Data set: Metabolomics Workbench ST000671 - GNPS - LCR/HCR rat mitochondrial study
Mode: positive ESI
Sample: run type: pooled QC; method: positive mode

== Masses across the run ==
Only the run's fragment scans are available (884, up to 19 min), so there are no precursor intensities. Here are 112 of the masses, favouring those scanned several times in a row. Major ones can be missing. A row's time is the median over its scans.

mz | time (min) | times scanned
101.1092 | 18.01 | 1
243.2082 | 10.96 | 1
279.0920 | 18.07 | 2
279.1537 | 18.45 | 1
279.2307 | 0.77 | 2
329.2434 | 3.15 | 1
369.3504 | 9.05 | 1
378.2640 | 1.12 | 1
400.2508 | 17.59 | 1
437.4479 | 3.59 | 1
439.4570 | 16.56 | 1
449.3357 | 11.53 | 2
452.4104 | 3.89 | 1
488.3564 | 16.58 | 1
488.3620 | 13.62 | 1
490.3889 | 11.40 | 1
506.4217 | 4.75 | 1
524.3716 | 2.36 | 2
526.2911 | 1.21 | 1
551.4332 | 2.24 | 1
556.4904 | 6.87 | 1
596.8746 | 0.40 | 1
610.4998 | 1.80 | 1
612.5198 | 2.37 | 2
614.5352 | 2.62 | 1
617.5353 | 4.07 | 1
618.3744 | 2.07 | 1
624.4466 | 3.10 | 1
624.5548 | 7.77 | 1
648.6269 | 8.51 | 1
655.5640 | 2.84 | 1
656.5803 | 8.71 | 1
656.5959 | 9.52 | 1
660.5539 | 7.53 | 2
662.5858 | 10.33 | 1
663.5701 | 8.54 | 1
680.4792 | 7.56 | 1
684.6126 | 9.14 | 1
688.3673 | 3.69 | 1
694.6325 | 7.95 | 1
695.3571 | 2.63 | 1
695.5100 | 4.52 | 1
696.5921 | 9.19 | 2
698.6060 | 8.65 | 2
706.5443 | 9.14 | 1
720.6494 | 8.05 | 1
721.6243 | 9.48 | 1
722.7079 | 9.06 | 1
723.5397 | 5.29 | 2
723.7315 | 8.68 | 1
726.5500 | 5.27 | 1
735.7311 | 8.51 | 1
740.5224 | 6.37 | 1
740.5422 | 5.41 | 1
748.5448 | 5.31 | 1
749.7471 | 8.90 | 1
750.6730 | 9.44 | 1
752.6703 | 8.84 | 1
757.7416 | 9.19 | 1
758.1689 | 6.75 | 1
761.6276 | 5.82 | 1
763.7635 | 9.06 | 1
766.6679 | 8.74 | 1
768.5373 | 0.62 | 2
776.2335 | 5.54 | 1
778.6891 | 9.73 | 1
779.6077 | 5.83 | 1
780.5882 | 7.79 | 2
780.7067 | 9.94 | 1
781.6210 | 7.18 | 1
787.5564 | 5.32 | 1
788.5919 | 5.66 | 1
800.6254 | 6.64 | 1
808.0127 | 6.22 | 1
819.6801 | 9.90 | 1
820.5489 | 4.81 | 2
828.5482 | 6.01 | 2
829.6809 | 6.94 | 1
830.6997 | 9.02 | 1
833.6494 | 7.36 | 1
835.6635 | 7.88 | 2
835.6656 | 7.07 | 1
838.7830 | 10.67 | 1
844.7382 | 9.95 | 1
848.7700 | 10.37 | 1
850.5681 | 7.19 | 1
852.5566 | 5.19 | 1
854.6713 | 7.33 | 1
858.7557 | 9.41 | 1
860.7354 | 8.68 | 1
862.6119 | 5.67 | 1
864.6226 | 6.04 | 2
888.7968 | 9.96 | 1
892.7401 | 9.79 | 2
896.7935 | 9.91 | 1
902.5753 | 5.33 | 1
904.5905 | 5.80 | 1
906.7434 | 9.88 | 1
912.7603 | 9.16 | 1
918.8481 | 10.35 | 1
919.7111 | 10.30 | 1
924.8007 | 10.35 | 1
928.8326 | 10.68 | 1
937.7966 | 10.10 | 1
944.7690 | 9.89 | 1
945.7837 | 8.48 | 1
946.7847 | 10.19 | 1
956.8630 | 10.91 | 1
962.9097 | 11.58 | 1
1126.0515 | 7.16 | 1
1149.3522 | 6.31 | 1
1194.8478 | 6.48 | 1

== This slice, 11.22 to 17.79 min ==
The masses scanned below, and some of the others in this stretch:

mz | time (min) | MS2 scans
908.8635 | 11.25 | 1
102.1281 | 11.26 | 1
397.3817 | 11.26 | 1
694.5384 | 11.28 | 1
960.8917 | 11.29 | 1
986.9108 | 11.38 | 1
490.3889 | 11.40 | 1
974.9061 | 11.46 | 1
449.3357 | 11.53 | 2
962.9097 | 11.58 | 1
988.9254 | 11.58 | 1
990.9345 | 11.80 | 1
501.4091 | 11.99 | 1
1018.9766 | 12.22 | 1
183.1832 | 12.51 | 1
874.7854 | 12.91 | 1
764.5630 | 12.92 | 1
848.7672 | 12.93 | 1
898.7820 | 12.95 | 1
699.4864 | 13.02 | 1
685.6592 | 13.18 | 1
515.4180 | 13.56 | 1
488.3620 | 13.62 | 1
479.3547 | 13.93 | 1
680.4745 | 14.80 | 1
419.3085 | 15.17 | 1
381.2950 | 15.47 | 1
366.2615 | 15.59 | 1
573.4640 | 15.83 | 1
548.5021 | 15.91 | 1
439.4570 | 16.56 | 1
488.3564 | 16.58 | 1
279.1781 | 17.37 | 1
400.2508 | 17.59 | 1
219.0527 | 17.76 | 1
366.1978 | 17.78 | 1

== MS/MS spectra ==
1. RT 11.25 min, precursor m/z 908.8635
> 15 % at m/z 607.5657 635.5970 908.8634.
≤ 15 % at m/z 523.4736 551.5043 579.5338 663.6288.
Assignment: Lipid: TG 54:0 (C57H110O6, [M+NH4]+).
Peak assignments: 908.8634: C57H114NO6+ precursor; 635.5970: C41H79O4+; 607.5657: C39H75O4+; 579.5338: C37H71O4+; 551.5043: C35H67O4+

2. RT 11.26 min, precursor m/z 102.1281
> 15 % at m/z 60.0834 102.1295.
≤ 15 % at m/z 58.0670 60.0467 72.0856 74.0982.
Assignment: Best ion formula, uncertain: C6H16N+.

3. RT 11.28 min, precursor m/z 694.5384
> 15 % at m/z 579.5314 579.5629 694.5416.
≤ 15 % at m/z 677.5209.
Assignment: Best ion formula, uncertain: C37H77NO8P+. Another ion of the same compound would help confirm this.

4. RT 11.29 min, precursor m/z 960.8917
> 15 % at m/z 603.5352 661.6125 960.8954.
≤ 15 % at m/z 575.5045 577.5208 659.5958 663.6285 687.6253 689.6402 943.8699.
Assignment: [M+NH4]+ of TG 58:2, C61H114O6 (rule-based lipid annotation). Sum composition; the individual chains are not resolved.
Peak assignments: 960.8954: C61H118NO6+ precursor; 663.6285: C43H83O4+; 661.6125: C43H81O4+; 659.5958: C43H79O4+; 603.5352: C39H71O4+; 575.5045: C37H67O4+

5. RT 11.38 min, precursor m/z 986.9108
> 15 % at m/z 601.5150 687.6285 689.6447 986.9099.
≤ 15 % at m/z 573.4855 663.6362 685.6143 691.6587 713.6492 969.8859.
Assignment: The ion is C63H120NO6+. Confidence 1.00.
Peak assignments: 986.9099: C63H120NO6+ precursor; 969.8859: C63H117O6+ loss of NH3; 713.6492: C47H85O4+; 691.6587: C45H87O4+; 689.6447: C45H85O4+; 687.6285: C45H83O4+; 685.6143: C45H81O4+

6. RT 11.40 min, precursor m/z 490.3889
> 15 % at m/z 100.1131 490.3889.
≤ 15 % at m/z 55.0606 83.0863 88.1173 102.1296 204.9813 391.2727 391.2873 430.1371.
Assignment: Likely formula C30H51NO4 ([M+H]+, ion C30H52NO4+). Confidence 0.86.
Peak assignments: 490.3889: C30H52NO4+ precursor; 391.2873: C24H39O4+ loss of C6H13N; 391.2727: C23H37NO4+•; 100.1131: C6H14N+; 83.0863: C6H11+

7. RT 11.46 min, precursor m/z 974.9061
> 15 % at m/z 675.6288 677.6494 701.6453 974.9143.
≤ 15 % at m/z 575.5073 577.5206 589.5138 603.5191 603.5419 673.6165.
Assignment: The ion is C62H120NO6+. Confidence 1.00.
Peak assignments: 974.9143: C62H120NO6+ precursor; 701.6453: C46H85O4+; 677.6494: C44H85O4+; 675.6288: C44H83O4+; 673.6165: C44H81O4+; 577.5206: C37H69O4+; 575.5073: C37H67O4+

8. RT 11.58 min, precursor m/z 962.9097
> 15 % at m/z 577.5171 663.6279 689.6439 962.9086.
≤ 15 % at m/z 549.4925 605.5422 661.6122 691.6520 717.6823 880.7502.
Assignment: The ion is C61H120NO6+. Confidence 1.00. Likely class: Glycerolipids.
Peak assignments: 962.9086: C61H120NO6+ precursor; 717.6823: C47H89O4+; 689.6439: C45H85O4+; 663.6279: C43H83O4+; 661.6122: C43H81O4+; 605.5422: C38H71NO4+•; 549.4925: C35H65O4+

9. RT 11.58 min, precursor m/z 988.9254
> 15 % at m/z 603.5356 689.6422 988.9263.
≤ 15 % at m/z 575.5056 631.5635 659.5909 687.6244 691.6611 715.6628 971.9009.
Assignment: [M+NH4]+ of TG 60:2, C63H118O6 (rule-based lipid annotation). Sum composition; the individual chains are not resolved.
Peak assignments: 988.9263: C63H122NO6+ precursor; 715.6628: C47H87O4+; 691.6611: C45H87O4+; 603.5356: C39H71O4+; 575.5056: C37H67O4+

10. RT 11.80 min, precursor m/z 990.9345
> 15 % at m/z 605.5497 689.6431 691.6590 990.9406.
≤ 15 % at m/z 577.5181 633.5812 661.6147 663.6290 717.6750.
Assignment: Best ion formula, uncertain: C63H124NO6+.
Peak assignments: 990.9406: C63H124NO6+ precursor; 717.6750: C47H89O4+; 691.6590: C45H87O4+; 689.6431: C45H85O4+; 661.6147: C43H81O4+; 633.5812: C41H77O4+; 605.5497: C39H73O4+; 577.5181: C37H69O4+

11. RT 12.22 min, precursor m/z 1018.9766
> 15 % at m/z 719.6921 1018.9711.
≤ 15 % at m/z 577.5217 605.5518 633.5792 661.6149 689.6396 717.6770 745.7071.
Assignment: triacylglycerol; TG 62:1; C65H124O6; [M+NH4]+.
Peak assignments: 1018.9711: C65H128NO6+ precursor; 745.7071: C49H93O4+; 719.6921: C47H91O4+; 717.6770: C47H89O4+; 661.6149: C43H81O4+; 605.5518: C39H73O4+; 577.5217: C37H69O4+

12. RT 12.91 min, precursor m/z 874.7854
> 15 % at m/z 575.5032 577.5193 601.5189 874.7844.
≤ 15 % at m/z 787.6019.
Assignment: Likely formula C55H100O6 ([M+NH4]+, ion C55H104NO6+). Confidence 1.00.
Peak assignments: 874.7844: C55H104NO6+ precursor; 601.5189: C39H69O4+; 577.5193: C37H69O4+; 575.5032: C37H67O4+

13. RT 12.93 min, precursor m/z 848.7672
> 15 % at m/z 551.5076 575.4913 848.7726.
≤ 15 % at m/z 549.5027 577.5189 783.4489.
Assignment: The ion is C53H102NO6+. Confidence 0.95. Likely class: Glycerolipids.
Peak assignments: 848.7726: C53H102NO6+ precursor; 577.5189: C37H69O4+; 575.4913: C36H65NO4+•; 551.5076: C35H67O4+

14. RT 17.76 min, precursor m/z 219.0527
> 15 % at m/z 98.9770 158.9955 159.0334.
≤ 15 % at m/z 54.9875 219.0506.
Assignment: Likely metal adduct ion. Confidence 0.60.

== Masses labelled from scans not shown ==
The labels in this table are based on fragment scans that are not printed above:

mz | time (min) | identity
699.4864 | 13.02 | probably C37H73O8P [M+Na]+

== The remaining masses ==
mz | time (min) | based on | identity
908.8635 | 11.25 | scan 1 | TG 54:0, C57H110O6 [M+NH4]+
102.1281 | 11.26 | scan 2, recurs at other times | tentatively C6H16N+ (perhaps background, or a peak's tail)
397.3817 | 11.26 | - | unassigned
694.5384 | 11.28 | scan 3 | tentatively C37H77NO8P+
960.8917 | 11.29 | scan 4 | TG 58:2, C61H114O6 [M+NH4]+
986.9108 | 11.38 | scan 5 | C63H120NO6+
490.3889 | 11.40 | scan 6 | probably C30H51NO4 [M+H]+
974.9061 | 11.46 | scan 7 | C62H120NO6+
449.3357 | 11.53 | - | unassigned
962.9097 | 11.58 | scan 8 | C61H120NO6+
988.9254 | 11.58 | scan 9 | TG 60:2, C63H118O6 [M+NH4]+
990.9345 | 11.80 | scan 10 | tentatively C63H124NO6+
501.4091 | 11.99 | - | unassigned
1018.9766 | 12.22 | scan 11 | TG 62:1, C65H124O6 [M+NH4]+
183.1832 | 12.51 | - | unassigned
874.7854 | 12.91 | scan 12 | probably C55H100O6 [M+NH4]+
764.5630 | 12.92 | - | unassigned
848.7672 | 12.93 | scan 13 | C53H102NO6+
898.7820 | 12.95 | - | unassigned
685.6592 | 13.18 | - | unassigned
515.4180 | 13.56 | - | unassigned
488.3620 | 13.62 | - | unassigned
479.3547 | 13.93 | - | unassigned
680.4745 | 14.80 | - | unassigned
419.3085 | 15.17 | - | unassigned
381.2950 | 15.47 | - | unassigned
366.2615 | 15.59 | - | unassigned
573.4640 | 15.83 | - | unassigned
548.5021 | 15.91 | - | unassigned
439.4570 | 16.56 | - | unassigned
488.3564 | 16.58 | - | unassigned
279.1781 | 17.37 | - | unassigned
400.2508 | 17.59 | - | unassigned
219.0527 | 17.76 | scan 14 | probably a metal adduct ion
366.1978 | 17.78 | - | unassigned